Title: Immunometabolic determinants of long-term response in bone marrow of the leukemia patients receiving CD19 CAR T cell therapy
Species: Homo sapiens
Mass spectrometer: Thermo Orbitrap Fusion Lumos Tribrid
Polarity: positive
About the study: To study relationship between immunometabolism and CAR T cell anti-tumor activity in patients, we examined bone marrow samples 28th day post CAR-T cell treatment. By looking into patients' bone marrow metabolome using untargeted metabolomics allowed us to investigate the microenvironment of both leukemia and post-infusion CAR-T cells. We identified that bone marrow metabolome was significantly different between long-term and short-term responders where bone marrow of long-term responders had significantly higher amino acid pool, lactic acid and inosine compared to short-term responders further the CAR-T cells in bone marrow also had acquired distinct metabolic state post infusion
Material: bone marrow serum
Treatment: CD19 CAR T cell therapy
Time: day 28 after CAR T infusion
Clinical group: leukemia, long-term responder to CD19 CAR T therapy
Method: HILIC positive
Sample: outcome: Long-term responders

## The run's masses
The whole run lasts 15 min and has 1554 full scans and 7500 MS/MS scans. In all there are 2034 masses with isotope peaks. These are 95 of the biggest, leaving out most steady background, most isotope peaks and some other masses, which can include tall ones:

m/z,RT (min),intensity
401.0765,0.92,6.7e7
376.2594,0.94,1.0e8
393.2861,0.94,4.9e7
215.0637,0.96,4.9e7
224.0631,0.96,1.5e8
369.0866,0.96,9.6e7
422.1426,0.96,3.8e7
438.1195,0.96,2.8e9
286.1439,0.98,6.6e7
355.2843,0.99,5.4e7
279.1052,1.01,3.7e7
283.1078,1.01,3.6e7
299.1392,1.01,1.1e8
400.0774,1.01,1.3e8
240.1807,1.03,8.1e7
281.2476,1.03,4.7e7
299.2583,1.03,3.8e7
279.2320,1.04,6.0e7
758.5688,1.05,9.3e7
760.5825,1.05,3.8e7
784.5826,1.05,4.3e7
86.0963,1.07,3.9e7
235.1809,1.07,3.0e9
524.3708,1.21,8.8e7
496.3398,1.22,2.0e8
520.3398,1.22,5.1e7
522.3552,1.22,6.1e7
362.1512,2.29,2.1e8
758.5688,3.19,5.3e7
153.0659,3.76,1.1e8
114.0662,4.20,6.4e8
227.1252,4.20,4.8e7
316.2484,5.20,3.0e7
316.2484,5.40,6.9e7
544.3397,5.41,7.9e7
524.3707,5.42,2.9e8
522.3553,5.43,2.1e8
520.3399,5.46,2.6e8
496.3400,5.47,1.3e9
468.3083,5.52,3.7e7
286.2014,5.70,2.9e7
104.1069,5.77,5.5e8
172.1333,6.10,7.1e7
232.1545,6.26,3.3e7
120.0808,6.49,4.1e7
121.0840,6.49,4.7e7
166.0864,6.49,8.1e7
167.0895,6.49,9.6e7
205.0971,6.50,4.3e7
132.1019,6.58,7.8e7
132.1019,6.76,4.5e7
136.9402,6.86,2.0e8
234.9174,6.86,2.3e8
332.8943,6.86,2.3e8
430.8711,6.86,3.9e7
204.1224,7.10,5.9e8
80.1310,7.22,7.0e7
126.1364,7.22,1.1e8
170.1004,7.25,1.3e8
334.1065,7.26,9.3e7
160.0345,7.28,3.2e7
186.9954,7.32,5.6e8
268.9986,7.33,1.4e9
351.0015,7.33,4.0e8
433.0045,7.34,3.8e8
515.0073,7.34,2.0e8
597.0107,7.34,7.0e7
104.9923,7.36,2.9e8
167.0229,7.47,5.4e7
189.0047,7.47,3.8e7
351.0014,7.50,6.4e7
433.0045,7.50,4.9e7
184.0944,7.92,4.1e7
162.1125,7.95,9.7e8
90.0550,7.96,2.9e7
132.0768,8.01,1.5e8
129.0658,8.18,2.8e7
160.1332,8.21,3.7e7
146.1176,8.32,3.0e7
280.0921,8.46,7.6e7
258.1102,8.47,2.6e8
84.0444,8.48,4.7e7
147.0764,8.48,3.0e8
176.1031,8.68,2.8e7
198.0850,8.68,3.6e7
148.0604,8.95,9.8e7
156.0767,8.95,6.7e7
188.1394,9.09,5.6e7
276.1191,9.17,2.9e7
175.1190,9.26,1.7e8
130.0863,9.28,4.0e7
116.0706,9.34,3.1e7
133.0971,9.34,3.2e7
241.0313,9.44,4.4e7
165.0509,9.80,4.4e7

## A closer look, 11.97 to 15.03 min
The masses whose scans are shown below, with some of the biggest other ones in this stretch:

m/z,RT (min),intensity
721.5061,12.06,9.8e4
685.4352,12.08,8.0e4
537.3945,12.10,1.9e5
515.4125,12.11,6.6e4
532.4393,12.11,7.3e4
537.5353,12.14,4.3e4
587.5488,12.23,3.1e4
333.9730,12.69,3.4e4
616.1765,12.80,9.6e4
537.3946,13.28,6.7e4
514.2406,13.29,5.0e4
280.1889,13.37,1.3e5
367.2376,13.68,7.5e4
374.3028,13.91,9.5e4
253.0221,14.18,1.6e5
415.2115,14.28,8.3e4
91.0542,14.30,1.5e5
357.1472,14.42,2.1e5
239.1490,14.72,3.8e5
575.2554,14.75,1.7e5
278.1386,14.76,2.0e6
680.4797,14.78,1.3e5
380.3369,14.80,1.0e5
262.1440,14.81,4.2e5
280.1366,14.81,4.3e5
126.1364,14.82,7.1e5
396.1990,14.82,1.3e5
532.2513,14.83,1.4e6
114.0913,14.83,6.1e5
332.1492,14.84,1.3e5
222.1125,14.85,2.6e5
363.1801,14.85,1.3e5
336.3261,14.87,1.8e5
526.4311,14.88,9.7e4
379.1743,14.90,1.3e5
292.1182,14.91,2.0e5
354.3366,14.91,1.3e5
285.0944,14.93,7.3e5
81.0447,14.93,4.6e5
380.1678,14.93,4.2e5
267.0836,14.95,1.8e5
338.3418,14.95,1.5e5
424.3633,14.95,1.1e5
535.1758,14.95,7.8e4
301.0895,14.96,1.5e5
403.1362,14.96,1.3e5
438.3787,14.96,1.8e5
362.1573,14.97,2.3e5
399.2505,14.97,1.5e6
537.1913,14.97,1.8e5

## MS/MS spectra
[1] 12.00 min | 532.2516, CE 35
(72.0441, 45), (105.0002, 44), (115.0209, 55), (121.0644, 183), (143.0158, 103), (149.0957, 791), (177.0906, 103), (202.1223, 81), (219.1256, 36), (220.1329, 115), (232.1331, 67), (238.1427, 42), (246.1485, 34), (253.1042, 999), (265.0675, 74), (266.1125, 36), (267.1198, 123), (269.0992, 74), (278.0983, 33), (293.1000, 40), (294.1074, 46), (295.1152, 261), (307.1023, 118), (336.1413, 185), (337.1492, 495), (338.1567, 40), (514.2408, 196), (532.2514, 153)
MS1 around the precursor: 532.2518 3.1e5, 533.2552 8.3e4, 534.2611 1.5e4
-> By mass alone: 149.0957 C10H13O+, 121.0644 C8H9O+.

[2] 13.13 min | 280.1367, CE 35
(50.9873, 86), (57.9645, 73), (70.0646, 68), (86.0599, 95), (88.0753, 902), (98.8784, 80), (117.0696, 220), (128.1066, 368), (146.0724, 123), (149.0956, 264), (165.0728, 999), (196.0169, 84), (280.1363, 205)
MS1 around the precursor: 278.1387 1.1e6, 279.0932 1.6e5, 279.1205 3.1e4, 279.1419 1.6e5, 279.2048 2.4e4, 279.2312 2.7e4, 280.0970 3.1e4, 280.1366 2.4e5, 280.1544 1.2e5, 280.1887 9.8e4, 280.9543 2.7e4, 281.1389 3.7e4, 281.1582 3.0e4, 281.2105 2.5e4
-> C15H21NO2S, seen as [M+H]+. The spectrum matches 2-Methyl-4'-(methylthio)-2-morpholinopropiophenone, C1COCCN1C(C)(C)C(=O)c1ccc(SC)cc1 (MSI level 2).
Fragment ions:
- 70.0646: C4H8N+
- 88.0753: C4H10NO+
- 117.0696: C9H9+
- 128.1066: C7H14NO+
- 146.0724: C10H10O+•
- 165.0728: C10H13S+
- 280.1363: C15H22NO2S+ (precursor)

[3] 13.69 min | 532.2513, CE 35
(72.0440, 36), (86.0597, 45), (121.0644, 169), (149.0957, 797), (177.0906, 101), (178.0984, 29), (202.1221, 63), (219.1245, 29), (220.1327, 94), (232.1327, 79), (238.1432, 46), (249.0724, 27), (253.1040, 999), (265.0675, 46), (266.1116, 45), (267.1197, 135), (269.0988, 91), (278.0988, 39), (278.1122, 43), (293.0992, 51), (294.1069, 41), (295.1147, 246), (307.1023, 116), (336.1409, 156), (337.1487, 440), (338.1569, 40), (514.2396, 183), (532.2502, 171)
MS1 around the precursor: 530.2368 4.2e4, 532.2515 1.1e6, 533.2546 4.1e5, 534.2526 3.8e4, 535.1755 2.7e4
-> Tentative formulas, best first: C26H39NNaO9+, score 0.72. If right, neutral C26H39NO9, [M+Na]+. If C26H39NNaO9+: fragments: 514.2396 C26H37NNaO8+, 338.1569 C15H25NNaO6+, 337.1487 C14H25O9+, 336.1409 C15H23NNaO6+, 295.1147 C13H20NaO6+, 293.0992 C13H18NaO6+, 269.0988 C11H18NaO6+, 267.1197 C12H20NaO5+, 265.0675 C11H14NaO6+, 253.1040 C11H18NaO5+, 238.1432 C13H20NO3+, 232.1327 C14H18NO2+, 220.1327 C13H18NO2+, 202.1221 C13H16NO+, 177.0906 C11H13O2+, 149.0957 C10H13O+, 121.0644 C8H9O+, 86.0597 C4H8NO+. Losses from the precursor: H2O to 514.2396.

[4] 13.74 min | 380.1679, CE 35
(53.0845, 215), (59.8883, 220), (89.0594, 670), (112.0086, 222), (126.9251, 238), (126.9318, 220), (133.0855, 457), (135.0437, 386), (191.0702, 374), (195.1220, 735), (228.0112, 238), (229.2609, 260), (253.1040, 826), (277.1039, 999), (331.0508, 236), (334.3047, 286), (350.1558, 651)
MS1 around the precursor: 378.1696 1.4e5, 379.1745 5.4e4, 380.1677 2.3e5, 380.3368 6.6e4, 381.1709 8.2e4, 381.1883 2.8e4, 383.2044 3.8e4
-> Tentative formulas, best first: C17H27NNaO7+, score 0.39. Losses from the precursor: CH2O to 350.1558. By mass alone: 133.0855 C6H13O3+, 89.0594 C4H9O2+. Possible markers: 133.0855 (polyethylene glycol unit), 89.0594 (polyethylene glycol unit).

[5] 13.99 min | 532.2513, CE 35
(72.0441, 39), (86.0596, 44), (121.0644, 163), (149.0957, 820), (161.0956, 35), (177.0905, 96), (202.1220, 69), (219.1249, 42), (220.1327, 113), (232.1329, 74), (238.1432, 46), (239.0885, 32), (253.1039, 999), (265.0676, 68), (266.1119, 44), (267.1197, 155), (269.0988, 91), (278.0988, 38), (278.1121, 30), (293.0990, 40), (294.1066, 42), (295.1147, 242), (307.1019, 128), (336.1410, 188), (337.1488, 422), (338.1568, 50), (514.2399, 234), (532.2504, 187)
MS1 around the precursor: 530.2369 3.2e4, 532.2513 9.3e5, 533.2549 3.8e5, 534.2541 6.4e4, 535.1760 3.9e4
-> Tentative formulas, best first: C26H39NNaO9+, score 0.81. If right, neutral C26H39NO9, [M+Na]+. If C26H39NNaO9+: fragments: 514.2399 C26H37NNaO8+, 338.1568 C15H25NNaO6+, 337.1488 C14H25O9+, 336.1410 C15H23NNaO6+, 307.1019 C12H19O9+, 295.1147 C13H20NaO6+, 269.0988 C11H18NaO6+, 267.1197 C12H20NaO5+, 265.0676 C11H14NaO6+, 253.1039 C11H18NaO5+, 238.1432 C13H20NO3+, 232.1329 C14H18NO2+, 220.1327 C13H18NO2+, 202.1220 C13H16NO+, 177.0905 C11H13O2+, 149.0957 C10H13O+, 121.0644 C8H9O+, 86.0596 C4H8NO+. Losses from the precursor: H2O to 514.2399.

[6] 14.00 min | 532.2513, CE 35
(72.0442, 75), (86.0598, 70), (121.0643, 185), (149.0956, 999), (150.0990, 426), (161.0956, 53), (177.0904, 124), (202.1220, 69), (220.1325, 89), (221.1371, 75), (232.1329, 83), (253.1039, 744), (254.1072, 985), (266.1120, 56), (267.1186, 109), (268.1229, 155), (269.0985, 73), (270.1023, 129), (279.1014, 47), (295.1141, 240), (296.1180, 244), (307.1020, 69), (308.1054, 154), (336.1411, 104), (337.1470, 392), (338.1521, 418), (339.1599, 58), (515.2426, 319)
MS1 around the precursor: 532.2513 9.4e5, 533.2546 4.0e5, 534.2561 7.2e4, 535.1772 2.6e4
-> By mass alone: 149.0956 C10H13O+, 121.0643 C8H9O+, 86.0598 C4H8NO+, 72.0442 C3H6NO+.

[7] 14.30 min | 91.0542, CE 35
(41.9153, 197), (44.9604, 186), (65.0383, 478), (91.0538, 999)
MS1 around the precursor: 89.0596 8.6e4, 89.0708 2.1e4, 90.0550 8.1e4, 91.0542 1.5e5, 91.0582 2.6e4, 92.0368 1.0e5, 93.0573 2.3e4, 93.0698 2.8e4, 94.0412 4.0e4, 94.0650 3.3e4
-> Tentative composition C7H7+. (p = 0.84).
Fragment ions:
- 65.0383: C5H5+ (C2H2 lost)
- 91.0538: C7H7+ (precursor)

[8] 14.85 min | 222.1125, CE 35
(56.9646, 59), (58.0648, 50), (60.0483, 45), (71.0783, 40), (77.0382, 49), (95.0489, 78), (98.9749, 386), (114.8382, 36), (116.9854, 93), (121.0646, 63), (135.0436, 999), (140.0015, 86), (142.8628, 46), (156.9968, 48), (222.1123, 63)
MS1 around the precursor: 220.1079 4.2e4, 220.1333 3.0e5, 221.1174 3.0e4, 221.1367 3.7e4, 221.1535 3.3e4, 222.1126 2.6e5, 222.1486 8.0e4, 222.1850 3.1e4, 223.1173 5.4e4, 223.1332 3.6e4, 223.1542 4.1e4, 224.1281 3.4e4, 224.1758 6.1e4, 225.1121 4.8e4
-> By mass alone: 121.0646 C8H9O+, 95.0489 C6H7O+.

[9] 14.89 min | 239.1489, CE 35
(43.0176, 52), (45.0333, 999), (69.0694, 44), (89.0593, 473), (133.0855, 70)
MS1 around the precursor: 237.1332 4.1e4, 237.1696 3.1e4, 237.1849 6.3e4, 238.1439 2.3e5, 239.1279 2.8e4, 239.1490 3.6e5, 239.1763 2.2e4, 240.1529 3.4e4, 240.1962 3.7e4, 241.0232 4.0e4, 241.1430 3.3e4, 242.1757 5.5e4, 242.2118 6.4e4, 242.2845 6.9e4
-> Likely pentaethylene glycol, OCCOCCOCCOCCOCCO or a close isomer (C10H22O6, [M+H]+). (p = 0.80). Class: Organooxygen compounds.
Fragment ions:
- 43.0176: C2H3O+
- 45.0333: C2H5O+
- 69.0694: C5H9+
- 89.0593: C4H9O2+
- 133.0855: C6H13O3+
Possible structures for C10H22O6 [M+H]+ (probability):
- pentaethylene glycol, OCCOCCOCCOCCOCCO 49%
- none of these 51%

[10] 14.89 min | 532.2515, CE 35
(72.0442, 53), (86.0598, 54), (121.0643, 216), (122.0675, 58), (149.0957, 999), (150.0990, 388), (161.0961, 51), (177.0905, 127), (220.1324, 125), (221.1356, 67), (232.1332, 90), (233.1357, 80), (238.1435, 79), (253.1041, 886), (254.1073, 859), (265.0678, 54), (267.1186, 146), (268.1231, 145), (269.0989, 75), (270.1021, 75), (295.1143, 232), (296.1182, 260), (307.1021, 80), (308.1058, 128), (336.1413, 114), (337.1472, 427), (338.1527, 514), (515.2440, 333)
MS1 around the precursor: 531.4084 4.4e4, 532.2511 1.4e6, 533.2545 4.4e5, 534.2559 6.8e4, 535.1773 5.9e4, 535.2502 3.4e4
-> By mass alone: 149.0957 C10H13O+, 121.0643 C8H9O+, 86.0598 C4H8NO+, 72.0442 C3H6NO+.

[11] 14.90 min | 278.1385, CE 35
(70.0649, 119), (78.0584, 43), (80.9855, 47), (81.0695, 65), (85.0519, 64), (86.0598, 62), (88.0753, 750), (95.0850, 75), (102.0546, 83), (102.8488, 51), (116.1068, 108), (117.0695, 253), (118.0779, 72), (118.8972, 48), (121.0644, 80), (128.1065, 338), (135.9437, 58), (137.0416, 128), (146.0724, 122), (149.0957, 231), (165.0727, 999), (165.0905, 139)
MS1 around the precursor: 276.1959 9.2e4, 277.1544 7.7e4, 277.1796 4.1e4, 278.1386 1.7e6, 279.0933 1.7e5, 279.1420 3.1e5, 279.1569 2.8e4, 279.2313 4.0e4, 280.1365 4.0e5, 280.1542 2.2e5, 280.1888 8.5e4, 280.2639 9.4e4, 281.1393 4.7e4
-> Likely formula C15H19NO4 ([M+H]+, ion C15H20NO4+). (p = 0.91). Class: Carboxylic acids and derivatives. This scan alone may not settle the call.
Fragment ions:
- 70.0649: C4H8N+
- 81.0695: C6H9+
- 86.0598: C4H8NO+
- 88.0753: C4H10NO+
- 95.0850: C7H11+
- 102.0546: C4H8NO2+
- 116.1068: C6H14NO+
- 117.0695: C9H9+
- 121.0644: C8H9O+
- 128.1065: C7H14NO+
- 146.0724: C10H10O+•
- 149.0957: C10H13O+
- 165.0905: C10H13O2+

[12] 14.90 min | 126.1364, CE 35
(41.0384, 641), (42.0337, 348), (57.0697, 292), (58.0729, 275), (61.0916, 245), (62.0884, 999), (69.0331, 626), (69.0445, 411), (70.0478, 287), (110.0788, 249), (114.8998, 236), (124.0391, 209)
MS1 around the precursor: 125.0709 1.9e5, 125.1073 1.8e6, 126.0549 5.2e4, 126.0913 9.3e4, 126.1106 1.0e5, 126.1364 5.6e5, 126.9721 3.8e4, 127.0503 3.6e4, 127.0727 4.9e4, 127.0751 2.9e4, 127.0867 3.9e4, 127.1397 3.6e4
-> Losses from the precursor: C5H8 to 58.0729.

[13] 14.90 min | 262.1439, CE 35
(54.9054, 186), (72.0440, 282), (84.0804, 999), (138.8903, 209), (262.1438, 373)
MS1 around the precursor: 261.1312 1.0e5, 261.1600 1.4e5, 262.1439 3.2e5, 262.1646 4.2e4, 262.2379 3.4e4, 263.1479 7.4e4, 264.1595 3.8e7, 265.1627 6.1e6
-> Tentative composition C15H20NO3+. (p = 0.84).
Fragment ions:
- 72.0440: C3H6NO+
- 84.0804: C5H10N+
- 262.1438: C15H20NO3+ (precursor)

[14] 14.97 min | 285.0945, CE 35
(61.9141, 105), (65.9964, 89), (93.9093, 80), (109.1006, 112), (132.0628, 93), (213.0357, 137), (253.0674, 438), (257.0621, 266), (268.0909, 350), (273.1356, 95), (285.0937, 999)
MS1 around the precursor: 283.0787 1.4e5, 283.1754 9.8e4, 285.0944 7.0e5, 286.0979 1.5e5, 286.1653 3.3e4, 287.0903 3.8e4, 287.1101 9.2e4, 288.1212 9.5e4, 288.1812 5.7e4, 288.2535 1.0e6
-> Tentative formulas, best first: C17H17O2S+, score 0.68; C11H18NaO7+, score 0.22. If right, neutral C17H16O2S, [M+H]+. If C17H17O2S+: assigned product ions: 257.0621 C15H13O2S+, 253.0674 C16H13OS+, 213.0357 C13H9OS+. Losses from the precursor: C2H4 to 257.0621, CH4O to 253.0674.

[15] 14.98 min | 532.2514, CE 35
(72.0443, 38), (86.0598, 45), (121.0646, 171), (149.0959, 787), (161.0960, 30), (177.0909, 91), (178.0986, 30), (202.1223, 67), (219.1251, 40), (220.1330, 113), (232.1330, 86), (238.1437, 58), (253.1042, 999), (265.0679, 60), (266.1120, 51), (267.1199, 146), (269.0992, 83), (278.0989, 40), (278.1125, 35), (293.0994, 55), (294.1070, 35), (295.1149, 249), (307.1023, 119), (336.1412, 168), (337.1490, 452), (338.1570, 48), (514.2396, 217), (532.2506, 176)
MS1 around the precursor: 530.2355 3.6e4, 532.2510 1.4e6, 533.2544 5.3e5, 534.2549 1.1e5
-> Tentative formulas, best first: C26H39NNaO9+, score 0.83. If right, neutral C26H39NO9, [M+Na]+. If C26H39NNaO9+: assigned product ions: 514.2396 C26H37NNaO8+, 338.1570 C15H25NNaO6+, 337.1490 C14H25O9+, 336.1412 C15H23NNaO6+, 295.1149 C13H20NaO6+, 293.0994 C13H18NaO6+, 278.0989 C12H17NNaO5+, 269.0992 C11H18NaO6+, 267.1199 C12H20NaO5+, 265.0679 C11H14NaO6+, 253.1042 C11H18NaO5+, 238.1437 C13H20NO3+, 232.1330 C14H18NO2+, 220.1330 C13H18NO2+, 202.1223 C13H16NO+, 177.0909 C11H13O2+, 149.0959 C10H13O+, 121.0646 C8H9O+, 86.0598 C4H8NO+. Losses from the precursor: H2O to 514.2396.

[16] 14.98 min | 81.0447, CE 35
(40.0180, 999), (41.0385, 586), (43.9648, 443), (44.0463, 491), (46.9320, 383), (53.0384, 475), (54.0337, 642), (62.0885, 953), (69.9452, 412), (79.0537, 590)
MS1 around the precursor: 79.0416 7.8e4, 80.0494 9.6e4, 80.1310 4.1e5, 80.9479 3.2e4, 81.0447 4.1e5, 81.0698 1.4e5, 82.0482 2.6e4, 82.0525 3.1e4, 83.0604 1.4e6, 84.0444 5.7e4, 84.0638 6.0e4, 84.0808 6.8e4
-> Ion formula C4H5N2+; adduct and structure open.

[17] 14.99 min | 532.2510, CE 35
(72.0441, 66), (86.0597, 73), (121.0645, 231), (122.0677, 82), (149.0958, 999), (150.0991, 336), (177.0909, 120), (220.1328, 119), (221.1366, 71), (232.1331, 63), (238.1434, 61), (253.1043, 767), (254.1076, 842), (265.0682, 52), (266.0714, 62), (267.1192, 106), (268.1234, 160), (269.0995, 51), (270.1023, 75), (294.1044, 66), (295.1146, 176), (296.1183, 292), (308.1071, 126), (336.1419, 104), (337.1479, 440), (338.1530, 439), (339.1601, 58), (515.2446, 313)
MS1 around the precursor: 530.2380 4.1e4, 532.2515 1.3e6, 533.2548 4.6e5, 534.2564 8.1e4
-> By mass alone: 149.0958 C10H13O+, 121.0645 C8H9O+, 86.0597 C4H8NO+, 72.0441 C3H6NO+.

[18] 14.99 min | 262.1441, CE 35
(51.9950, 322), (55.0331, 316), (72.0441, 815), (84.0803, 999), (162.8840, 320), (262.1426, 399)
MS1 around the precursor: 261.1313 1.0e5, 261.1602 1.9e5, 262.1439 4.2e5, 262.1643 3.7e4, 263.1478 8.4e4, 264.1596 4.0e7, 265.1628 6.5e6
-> Tentative composition C15H20NO3+. (p = 0.65).
Fragment ions:
- 51.9950: C3O+•
- 72.0441: C3H6NO+
- 84.0803: C5H10N+
- 262.1426: C15H20NO3+ (precursor)

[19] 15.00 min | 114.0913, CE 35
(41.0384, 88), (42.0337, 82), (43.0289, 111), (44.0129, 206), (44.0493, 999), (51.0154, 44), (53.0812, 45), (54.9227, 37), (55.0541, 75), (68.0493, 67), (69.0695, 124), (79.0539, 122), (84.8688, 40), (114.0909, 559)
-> Likely Caprolactam, OC1=NCCCCC1 or a close isomer (C6H11NO, [M+H]+). (p = 0.76). Class: Lactams.
Fragment ions:
- 41.0384: C3H5+ (C3H7NO lost)
- 42.0337: C2H4N+ (C4H8O lost)
- 44.0129: CH2NO+ (C5H10 lost)
- 44.0493: C2H6N+ (C4H6O lost)
- 55.0541: C4H7+ (C2H5NO lost)
- 68.0493: C4H6N+ (C2H6O lost)
- 69.0695: C5H9+ (CH3NO lost)
- 79.0539: C6H7+ (H2O + NH3 lost)
- 114.0909: C6H12NO+ (precursor)
Possible structures for C6H11NO [M+H]+ (probability):
- Caprolactam, OC1=NCCCCC1 40%
- Cyclohexanone oxime, ON=C1CCCCC1 9%
- none of these 51%

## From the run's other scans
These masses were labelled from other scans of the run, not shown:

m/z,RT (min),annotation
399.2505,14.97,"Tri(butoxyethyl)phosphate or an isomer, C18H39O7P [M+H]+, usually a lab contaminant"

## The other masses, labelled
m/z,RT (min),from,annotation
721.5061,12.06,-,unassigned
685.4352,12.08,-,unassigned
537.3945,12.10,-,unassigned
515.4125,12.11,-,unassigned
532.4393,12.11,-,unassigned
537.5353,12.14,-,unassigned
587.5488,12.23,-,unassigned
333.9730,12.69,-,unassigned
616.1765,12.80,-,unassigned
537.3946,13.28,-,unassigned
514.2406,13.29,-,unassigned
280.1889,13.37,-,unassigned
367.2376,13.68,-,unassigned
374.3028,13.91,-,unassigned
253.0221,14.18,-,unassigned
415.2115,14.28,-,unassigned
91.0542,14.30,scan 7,tentatively C7H7+
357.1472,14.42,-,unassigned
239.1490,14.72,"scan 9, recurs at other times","likely pentaethylene glycol or an isomer, C10H22O6 [M+H]+, usually a lab contaminant (perhaps background, or a peak's tail)"
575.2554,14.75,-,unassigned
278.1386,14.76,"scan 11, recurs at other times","probably C15H19NO4 [M+H]+ (perhaps background, or a peak's tail)"
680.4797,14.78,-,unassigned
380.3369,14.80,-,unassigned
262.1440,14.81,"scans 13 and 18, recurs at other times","tentatively C15H20NO3+ (perhaps background, or a peak's tail)"
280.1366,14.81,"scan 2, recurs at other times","putatively 2-Methyl-4'-(methylthio)-2-morpholinopropiophenone, C15H21NO2S [M+H]+, usually a lab contaminant (perhaps background, or a peak's tail)"
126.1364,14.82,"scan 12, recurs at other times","unassigned (perhaps background, or a peak's tail)"
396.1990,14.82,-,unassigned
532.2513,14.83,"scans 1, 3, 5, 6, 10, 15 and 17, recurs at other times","unassigned (perhaps background, or a peak's tail)"
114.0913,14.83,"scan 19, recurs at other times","likely Caprolactam or an isomer, C6H11NO [M+H]+, usually a lab contaminant (perhaps background, or a peak's tail)"
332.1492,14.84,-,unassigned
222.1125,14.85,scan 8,unassigned
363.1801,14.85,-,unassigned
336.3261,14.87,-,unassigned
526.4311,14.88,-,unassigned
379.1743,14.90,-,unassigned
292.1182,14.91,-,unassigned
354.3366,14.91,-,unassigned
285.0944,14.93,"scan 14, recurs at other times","unassigned (perhaps background, or a peak's tail)"
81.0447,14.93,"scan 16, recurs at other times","probably C4H5N2+ (perhaps background, or a peak's tail)"
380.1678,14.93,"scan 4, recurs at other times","unassigned (perhaps background, or a peak's tail)"
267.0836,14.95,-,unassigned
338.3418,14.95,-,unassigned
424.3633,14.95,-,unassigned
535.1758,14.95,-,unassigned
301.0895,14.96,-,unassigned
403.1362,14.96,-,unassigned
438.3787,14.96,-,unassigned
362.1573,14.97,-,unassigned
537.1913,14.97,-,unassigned